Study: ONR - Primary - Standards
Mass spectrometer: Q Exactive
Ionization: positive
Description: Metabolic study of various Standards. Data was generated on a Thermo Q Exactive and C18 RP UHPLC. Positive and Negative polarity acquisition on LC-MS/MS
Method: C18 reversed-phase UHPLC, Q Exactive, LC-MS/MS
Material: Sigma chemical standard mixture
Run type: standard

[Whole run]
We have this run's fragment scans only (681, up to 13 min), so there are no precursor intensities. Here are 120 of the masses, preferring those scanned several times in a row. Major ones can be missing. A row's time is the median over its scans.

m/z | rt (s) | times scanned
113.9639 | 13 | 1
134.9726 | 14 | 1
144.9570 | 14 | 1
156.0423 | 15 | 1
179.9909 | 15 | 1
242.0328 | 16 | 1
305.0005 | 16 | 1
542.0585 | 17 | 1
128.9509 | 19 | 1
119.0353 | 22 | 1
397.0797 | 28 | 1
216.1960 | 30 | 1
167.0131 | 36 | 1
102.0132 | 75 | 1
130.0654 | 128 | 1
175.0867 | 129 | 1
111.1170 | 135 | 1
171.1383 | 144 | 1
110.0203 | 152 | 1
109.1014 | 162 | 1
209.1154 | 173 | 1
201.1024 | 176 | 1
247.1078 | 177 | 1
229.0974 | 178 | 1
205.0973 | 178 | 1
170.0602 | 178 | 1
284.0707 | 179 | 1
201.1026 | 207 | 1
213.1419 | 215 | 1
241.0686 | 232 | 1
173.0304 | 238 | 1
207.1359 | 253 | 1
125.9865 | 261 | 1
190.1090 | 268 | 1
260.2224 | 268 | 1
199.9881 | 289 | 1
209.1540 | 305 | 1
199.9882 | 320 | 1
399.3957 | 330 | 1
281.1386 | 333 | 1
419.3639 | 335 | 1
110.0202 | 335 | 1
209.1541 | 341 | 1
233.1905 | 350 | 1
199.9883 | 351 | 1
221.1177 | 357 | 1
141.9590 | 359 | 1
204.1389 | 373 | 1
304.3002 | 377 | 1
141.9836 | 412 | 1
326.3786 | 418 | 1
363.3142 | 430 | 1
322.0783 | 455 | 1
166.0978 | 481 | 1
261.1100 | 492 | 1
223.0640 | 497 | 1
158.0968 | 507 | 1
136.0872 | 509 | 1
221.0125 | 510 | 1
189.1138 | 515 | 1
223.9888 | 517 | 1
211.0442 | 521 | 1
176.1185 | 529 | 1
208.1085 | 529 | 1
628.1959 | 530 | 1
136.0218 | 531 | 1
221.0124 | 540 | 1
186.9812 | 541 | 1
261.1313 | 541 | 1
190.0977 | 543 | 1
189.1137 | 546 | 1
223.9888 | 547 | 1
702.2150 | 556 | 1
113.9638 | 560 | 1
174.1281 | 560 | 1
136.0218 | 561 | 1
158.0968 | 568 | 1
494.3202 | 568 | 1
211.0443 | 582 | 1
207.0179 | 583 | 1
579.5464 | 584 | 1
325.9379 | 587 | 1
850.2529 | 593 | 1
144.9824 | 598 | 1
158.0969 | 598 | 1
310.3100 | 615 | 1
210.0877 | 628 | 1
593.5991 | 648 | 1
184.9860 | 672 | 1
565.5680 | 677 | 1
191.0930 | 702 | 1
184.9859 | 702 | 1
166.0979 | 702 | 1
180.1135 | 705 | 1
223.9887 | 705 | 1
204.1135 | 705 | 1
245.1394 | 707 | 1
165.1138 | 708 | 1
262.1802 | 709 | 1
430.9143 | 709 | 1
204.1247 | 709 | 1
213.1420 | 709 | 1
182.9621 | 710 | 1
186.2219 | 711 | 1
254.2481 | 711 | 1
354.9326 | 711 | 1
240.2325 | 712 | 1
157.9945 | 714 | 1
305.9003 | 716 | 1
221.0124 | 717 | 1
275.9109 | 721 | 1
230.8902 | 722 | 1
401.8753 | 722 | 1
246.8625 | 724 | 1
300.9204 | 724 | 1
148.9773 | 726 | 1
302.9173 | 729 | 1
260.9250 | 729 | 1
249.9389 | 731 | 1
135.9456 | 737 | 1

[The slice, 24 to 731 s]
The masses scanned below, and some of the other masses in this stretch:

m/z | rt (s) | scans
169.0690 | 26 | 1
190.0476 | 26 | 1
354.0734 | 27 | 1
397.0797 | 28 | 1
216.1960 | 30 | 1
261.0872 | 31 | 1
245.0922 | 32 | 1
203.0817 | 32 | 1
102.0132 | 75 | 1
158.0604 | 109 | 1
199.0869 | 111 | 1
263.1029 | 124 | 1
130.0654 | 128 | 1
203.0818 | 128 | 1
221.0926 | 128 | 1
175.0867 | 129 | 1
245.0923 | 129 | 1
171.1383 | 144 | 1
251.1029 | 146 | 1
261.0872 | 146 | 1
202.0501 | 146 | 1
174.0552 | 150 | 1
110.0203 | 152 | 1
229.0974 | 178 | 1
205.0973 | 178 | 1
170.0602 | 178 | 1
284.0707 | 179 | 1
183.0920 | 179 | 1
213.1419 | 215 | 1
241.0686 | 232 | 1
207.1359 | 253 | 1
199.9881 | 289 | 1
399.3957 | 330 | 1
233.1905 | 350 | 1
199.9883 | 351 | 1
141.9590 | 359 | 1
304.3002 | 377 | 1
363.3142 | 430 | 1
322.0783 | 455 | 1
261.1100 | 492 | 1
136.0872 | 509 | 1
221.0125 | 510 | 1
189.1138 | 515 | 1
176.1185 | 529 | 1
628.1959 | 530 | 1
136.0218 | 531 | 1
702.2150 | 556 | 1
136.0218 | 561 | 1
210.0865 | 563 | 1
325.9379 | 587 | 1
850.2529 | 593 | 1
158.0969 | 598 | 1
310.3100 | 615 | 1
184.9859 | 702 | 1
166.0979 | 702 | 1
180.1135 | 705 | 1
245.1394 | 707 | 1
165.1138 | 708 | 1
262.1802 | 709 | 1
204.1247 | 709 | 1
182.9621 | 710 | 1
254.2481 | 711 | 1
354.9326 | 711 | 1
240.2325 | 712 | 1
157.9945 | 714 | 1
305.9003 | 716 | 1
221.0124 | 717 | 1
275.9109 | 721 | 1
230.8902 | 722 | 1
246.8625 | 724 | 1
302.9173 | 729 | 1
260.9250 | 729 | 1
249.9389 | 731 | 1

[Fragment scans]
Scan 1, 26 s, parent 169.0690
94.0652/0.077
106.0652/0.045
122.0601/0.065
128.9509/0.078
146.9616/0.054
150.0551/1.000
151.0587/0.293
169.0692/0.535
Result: Tentative composition C8H10NO3+. The selected precursor is its M+1 isotope peak.

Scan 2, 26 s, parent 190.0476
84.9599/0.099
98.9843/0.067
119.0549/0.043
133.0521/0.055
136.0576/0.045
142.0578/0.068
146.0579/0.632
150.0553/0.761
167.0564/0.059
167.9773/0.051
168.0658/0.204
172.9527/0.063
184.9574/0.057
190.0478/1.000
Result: Ion C8H9NNaO3+, likely [M+Na]+ of C8H9NO3; structure open.
Peak assignments: m/z 146.0579 C7H9NNaO+ (loss of CO2) | m/z 150.0553 C8H8NO2+ (loss of HNaO) | m/z 190.0478 precursor
Ranked candidates for C8H9NO3 [M+Na]+: 0.21 2-Amino-3-methoxybenzoic acid, COc1cccc(C(=O)O)c1N | 0.08 4-amino-2-methoxybenzoic acid, COc1cc(N)ccc1C(=O)O | 0.71 none of these

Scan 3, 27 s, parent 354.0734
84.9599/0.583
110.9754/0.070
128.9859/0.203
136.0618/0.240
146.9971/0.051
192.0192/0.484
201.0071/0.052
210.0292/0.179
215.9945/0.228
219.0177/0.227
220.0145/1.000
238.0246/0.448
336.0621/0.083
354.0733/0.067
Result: Neutral losses: C6H10O5 to 192.0192. No formula scored well. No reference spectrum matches.

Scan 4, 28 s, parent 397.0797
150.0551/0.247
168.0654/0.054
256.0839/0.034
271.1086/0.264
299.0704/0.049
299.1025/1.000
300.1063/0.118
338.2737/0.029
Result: Neutral losses: H3PO4 to 299.1025. No formula scored well. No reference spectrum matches.

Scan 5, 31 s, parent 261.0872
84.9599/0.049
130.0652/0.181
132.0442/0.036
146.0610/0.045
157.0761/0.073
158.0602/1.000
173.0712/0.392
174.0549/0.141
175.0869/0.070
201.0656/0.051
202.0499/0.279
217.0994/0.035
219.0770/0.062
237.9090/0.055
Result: Composition C13H13N2O4+; not identified further.
Peak assignments: m/z 130.0652 C9H8N+ (loss of C4H5NO4) | m/z 146.0610 C9H8NO+ (loss of C4H5NO3) | m/z 157.0761 C10H9N2+ (loss of C3H4O4) | m/z 158.0602 C10H8NO+ (loss of C3H5NO3) | m/z 173.0712 C10H9N2O+ (loss of C3H4O3) | m/z 174.0549 C10H8NO2+ (loss of C3H5NO2) | m/z 175.0869 C10H11N2O+ (loss of C3H2O3) | m/z 201.0656 C11H9N2O2+ (loss of C2H4O2) | m/z 202.0499 C11H8NO3+ (loss of C2H5NO) | m/z 219.0770 C11H11N2O3+ (loss of C2H2O)

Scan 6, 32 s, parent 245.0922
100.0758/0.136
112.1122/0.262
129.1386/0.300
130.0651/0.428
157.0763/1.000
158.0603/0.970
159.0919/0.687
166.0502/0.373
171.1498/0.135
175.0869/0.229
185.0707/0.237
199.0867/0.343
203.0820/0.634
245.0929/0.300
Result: Composition C13H13N2O3+; not identified further.
Peak assignments: m/z 130.0651 C9H8N+ (loss of C4H5NO3) | m/z 157.0763 C10H9N2+ (loss of C3H4O3) | m/z 158.0603 C10H8NO+ (loss of C3H5NO2) | m/z 159.0919 C10H11N2+ (loss of C3H2O3) | m/z 166.0502 C8H8NO3+ (loss of C5H5N) | m/z 175.0869 C10H11N2O+ (loss of C3H2O2) | m/z 185.0707 C11H9N2O+ (loss of C2H4O2) | m/z 199.0867 C12H11N2O+ (loss of CH2O2) | m/z 203.0820 C11H11N2O2+ (loss of C2H2O) | m/z 245.0929 precursor

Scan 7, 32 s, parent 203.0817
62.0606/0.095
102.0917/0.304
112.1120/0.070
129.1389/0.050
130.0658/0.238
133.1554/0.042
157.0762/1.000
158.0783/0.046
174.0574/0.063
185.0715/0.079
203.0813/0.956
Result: Composition C11H11N2O2+; not identified further.
Peak assignments: m/z 130.0658 C9H8N+ (loss of C2H3NO2) | m/z 157.0762 C10H9N2+ (loss of CH2O2) | m/z 185.0715 C11H9N2O+ (loss of H2O) | m/z 203.0813 precursor

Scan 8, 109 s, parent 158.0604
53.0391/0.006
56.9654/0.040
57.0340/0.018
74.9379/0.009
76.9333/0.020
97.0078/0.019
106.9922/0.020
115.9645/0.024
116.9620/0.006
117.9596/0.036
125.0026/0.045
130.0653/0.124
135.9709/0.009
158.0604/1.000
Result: Ion C10H8NO+, likely [M+H]+ of C10H7NO; structure open.

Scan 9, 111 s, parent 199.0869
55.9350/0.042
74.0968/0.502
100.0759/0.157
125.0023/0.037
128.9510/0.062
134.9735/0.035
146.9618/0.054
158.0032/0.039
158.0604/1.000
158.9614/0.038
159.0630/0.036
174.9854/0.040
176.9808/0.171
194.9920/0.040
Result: Tentative composition C12H11N2O+.
Peak assignments: m/z 158.0604 C10H8NO+ (loss of C2H3N)

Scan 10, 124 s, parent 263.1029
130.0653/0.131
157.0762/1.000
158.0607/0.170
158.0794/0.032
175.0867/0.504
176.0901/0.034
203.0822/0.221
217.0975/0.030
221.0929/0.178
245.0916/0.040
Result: Ion C13H15N2O4+, likely [M+H]+ of C13H14N2O4; structure open.
Peak assignments: m/z 130.0653 C9H8N+ (loss of C4H7NO4) | m/z 157.0762 C10H9N2+ (loss of C3H6O4) | m/z 158.0607 C10H8NO+ (loss of C3H7NO3) | m/z 175.0867 C10H11N2O+ (loss of C3H4O3) | m/z 203.0822 C11H11N2O2+ (loss of C2H4O2) | m/z 221.0929 C11H13N2O3+ (loss of C2H2O) | m/z 245.0916 C13H13N2O3+ (loss of H2O)
Ranked candidates for C13H14N2O4 [M+H]+: 0.40 CC(=O)N1C(C(=O)O)CC2(O)c3ccccc3NC12 | 0.16 2-acetamido-3-(2-oxo-1,3-dihydroindol-3-yl)propanoic acid, CC(=O)NC(CC1C(=O)Nc2ccccc21)C(=O)O | 0.44 none of these

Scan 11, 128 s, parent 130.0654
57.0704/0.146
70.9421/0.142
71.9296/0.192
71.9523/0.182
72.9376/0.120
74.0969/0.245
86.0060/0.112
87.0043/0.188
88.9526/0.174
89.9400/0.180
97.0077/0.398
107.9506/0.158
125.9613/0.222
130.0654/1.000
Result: Tentative composition C9H8N+. Some main peaks are unassigned, so the spectrum may be mixed.

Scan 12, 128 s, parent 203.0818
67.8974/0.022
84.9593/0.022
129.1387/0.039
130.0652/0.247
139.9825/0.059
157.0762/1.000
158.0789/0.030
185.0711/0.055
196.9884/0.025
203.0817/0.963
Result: Composition C11H11N2O2+; not identified further.
Peak assignments: m/z 130.0652 C9H8N+ (loss of C2H3NO2) | m/z 157.0762 C10H9N2+ (loss of CH2O2) | m/z 185.0711 C11H9N2O+ (loss of H2O) | m/z 203.0817 precursor

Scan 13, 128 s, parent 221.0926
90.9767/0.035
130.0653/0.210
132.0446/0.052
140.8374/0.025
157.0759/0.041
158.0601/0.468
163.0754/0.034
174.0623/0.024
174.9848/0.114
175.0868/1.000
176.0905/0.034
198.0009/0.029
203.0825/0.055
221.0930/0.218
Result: Ion C11H13N2O3+, likely [M+H]+ of C11H12N2O3; structure open.
Peak assignments: m/z 130.0653 C9H8N+ (loss of C2H5NO3) | m/z 132.0446 C8H6NO+ (loss of C3H7NO2) | m/z 157.0759 C10H9N2+ (loss of CH2O2 + H2O) | m/z 158.0601 C10H8NO+ (loss of CH5NO2) | m/z 175.0868 C10H11N2O+ (loss of CH2O2) | m/z 203.0825 C11H11N2O2+ (loss of H2O) | m/z 221.0930 precursor
Ranked candidates for C11H12N2O3 [M+H]+: 0.37 Oxindolylalanine, NC(CC1C(=O)Nc2ccccc21)C(=O)O | 0.04 O=C(O)C1CC2c3ccccc3NOC2N1 | 0.04 2-(3-amino-2-oxo-3,4-dihydro-1H-quinolin-4-yl)acetic acid, NC1C(=O)Nc2ccccc2C1CC(=O)O | 0.03 O=C(O)C1CC2(O)c3ccccc3NC2N1 | 0.52 none of these

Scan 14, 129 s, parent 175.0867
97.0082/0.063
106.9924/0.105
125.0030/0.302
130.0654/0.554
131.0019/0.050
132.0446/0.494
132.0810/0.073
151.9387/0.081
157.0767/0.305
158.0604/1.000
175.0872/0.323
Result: Composition C10H11N2O+; not identified further. May be an in-source fragment.
Peak assignments: m/z 130.0654 C9H8N+ (loss of CH3NO) | m/z 132.0446 C8H6NO+ (loss of C2H5N) | m/z 132.0810 C9H10N+ (loss of HNCO) | m/z 157.0767 C10H9N2+ (loss of H2O) | m/z 158.0604 C10H8NO+ (loss of NH3) | m/z 175.0872 precursor

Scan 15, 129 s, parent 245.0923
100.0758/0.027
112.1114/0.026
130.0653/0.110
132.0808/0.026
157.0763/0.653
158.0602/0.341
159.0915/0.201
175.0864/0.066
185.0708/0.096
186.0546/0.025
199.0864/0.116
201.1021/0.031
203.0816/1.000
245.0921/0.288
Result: Comes out with scan 10, and together they fit one molecule, C13H14N2O4, as [M+H]+ there and [M+H-H2O]+ here. The ion is then C13H13N2O3+.
Peak assignments: m/z 130.0653 C9H8N+ (loss of C4H5NO3) | m/z 157.0763 C10H9N2+ (loss of C3H4O3) | m/z 158.0602 C10H8NO+ (loss of C3H5NO2) | m/z 159.0915 C10H11N2+ (loss of C3H2O3) | m/z 175.0864 C10H11N2O+ (loss of C3H2O2) | m/z 185.0708 C11H9N2O+ (loss of C2H4O2) | m/z 199.0864 C12H11N2O+ (loss of CH2O2) | m/z 203.0816 C11H11N2O2+ (loss of C2H2O) | m/z 245.0921 precursor

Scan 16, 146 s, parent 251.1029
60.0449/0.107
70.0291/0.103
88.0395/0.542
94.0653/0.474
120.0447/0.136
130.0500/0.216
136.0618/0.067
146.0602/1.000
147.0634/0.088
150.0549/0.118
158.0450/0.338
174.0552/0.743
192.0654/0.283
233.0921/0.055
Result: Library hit: c1ccc(N)c(C(=O)CC(NC(C)=O)C(=O)O)c1; C12H14N2O4; [M+H]+.
Peak assignments: m/z 60.0449 C2H6NO+ (loss of C10H9NO3) | m/z 70.0291 C3H4NO+ (loss of C9H11NO3) | m/z 88.0395 C3H6NO2+ (loss of C9H9NO2) | m/z 94.0653 C6H8N+ (piece *c1ccccc1N) | m/z 120.0447 C7H6NO+ (piece *C(=O)c1ccccc1N) | m/z 130.0500 C5H8NO3+ (piece *CC(NC(C)=O)C(=O)O) | m/z 146.0602 C9H8NO+ (loss of C3H7NO3) | m/z 150.0549 C8H8NO2+ (loss of C4H7NO2) | m/z 158.0450 C6H8NO4+ (piece *C(=O)CC(NC(C)=O)C(=O)O) | m/z 174.0552 C10H8NO2+ (loss of C2H7NO2) | m/z 192.0654 C10H10NO3+ (piece *C(CC(=O)c1ccccc1N)C(=O)O) | m/z 233.0921 C12H13N2O3+ (loss of H2O)

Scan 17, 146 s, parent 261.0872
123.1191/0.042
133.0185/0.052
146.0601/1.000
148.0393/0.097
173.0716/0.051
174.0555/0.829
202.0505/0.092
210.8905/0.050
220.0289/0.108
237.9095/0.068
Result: Tentative composition C13H13N2O4+.
Peak assignments: m/z 146.0601 C9H8NO+ (loss of C4H5NO3) | m/z 148.0393 C8H6NO2+ (loss of C5H7NO2) | m/z 173.0716 C10H9N2O+ (loss of C3H4O3) | m/z 174.0555 C10H8NO2+ (loss of C3H5NO2) | m/z 202.0505 C11H8NO3+ (loss of C2H5NO)

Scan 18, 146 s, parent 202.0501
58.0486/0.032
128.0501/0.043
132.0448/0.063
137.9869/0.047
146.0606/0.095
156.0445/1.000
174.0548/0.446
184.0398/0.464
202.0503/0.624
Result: Ion C11H8NO3+, likely [M+H]+ of C11H7NO3; structure open.
Peak assignments: m/z 128.0501 C9H6N+ (loss of C2H2O3) | m/z 132.0448 C8H6NO+ (loss of C3H2O2) | m/z 146.0606 C9H8NO+ (loss of C2O2) | m/z 156.0445 C10H6NO+ (loss of CH2O2) | m/z 174.0548 C10H8NO2+ (loss of CO) | m/z 184.0398 C11H6NO2+ (loss of H2O) | m/z 202.0503 precursor

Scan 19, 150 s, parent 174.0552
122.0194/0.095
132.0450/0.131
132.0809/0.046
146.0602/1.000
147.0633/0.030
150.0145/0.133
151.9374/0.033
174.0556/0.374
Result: Composition C10H8NO2+; not identified further.
Peak assignments: m/z 132.0450 C8H6NO+ (loss of C2H2O) | m/z 146.0602 C9H8NO+ (loss of CO) | m/z 174.0556 precursor
Ranked candidates: 0.26 (2-oxo-2,3-dihydro-1H-indol-3-yl)acetic acid, O=C(O)CC1C(O)=Nc2ccccc21 as [M+H-H2O]+ | 0.04 N-Phenylmaleimide, O=C1C=CC(=O)N1c1ccccc1 as [M+H]+ | 0.70 none of these

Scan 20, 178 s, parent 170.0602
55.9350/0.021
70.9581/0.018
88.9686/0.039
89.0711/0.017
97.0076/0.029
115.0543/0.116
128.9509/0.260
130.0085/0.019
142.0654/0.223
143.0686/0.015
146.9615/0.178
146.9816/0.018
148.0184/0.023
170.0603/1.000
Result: Composition C11H8NO+; not identified further. May be an in-source fragment.

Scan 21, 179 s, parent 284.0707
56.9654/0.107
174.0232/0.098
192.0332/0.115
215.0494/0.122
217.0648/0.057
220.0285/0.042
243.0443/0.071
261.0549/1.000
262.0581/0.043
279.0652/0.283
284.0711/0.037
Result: Likely metal adduct ion.

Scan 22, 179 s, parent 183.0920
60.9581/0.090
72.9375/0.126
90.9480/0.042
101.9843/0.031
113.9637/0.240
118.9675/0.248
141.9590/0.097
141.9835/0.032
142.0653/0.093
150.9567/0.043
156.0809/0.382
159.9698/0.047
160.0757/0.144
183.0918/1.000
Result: Ion C12H11N2+, likely [M+H]+ of C12H10N2; structure open.

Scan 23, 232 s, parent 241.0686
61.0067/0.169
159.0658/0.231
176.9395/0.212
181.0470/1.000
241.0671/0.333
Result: Tentatively triacetin, CC(=O)OCC(COC(C)=O)OC(C)=O (C9H14O6, [M+Na]+).
Peak assignments: m/z 159.0658 C7H11O4+ (loss of C2H3NaO2) | m/z 181.0470 C7H10NaO4+ (loss of C2H4O2) | m/z 241.0671 precursor
Ranked candidates for C9H14O6 [M+Na]+: 0.60 triacetin, CC(=O)OCC(COC(C)=O)OC(C)=O | 0.03 dimethyl 3-acetyloxypentanedioate, COC(=O)CC(CC(=O)OC)OC(C)=O | 0.37 none of these

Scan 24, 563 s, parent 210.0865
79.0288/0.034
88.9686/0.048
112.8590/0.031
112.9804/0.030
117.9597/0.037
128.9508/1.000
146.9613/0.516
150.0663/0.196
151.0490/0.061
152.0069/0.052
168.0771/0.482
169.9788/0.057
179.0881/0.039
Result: Neutral losses: C2H4O2 to 150.0663. No formula scored well. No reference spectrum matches.

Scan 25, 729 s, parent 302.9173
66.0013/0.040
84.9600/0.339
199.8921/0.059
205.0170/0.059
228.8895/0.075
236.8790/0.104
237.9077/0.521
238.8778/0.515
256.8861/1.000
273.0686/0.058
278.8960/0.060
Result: Likely inorganic or metal-containing ion.

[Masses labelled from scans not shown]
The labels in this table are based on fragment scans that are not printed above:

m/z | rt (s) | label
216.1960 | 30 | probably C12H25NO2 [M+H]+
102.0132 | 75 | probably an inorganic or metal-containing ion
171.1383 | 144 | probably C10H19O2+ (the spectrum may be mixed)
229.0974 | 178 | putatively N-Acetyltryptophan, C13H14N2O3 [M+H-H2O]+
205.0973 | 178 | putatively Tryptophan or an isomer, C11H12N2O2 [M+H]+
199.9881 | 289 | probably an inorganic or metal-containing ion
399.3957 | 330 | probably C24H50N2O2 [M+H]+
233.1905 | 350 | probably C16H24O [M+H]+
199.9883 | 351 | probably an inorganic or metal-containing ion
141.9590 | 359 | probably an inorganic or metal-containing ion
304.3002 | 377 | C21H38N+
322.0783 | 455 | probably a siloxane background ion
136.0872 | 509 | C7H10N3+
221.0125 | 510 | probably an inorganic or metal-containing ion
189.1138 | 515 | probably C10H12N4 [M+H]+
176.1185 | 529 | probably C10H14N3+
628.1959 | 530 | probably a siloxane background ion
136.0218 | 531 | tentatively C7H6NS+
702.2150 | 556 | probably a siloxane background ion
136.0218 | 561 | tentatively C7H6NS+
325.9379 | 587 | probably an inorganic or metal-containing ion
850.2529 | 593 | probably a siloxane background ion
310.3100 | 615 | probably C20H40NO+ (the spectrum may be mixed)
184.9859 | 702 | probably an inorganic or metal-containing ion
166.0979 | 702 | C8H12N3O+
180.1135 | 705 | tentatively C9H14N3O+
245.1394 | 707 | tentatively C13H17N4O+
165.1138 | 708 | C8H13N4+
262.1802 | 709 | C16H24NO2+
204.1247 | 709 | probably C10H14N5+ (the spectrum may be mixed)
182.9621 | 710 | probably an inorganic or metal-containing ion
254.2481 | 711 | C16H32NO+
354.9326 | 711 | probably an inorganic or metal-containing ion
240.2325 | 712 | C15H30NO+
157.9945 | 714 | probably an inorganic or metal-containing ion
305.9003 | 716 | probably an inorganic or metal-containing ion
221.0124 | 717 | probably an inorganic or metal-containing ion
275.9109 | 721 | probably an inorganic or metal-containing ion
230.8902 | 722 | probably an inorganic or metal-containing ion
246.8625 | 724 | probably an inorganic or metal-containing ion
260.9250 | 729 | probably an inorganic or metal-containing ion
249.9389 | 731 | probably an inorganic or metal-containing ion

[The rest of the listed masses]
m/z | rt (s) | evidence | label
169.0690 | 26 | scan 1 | perhaps an isotope peak of C8H10NO3+
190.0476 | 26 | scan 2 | probably C8H9NO3 [M+Na]+
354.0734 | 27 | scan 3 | no label
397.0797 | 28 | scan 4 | no label
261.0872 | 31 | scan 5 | C13H13N2O4+
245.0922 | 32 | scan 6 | C13H13N2O3+
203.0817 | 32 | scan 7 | C11H11N2O2+
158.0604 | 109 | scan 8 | probably C10H7NO [M+H]+
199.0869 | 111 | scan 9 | tentatively C12H11N2O+
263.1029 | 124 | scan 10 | probably C13H14N2O4 [M+H]+
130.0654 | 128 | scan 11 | tentatively C9H8N+ (the spectrum may be mixed)
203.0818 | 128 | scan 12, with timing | probably [M+H-H2O]+ of the molecule that gives 221.0926 (C11H12N2O3)
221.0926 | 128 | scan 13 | probably C11H12N2O3 [M+H]+
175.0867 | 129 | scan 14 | C10H11N2O+
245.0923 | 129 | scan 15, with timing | probably [M+H-H2O]+ of the molecule that gives 263.1029 (C13H14N2O4)
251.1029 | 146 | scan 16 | putatively CC(=O)NC(CC(=O)c1ccccc1N)C(=O)O, C12H14N2O4 [M+H]+
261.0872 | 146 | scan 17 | tentatively C13H13N2O4+
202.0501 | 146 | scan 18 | probably C11H7NO3 [M+H]+
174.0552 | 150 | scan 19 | C10H8NO2+
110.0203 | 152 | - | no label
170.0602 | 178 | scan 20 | probably C11H8NO+
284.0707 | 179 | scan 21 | probably a metal adduct ion
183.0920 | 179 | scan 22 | probably C12H10N2 [M+H]+
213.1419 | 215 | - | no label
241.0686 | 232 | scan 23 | tentatively triacetin, C9H14O6 [M+Na]+
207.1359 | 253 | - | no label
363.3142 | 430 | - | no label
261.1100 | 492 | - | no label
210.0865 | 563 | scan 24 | no label
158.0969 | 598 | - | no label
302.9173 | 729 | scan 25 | probably an inorganic or metal-containing ion

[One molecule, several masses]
- At 124 s, 2 masses probably come from one molecule, C13H14N2O4: 263.1029 [M+H]+ and 245.0923 [M+H-H2O]+.
- At 128 s, 2 masses probably come from one molecule, C11H12N2O3: 221.0926 [M+H]+ and 203.0818 [M+H-H2O]+.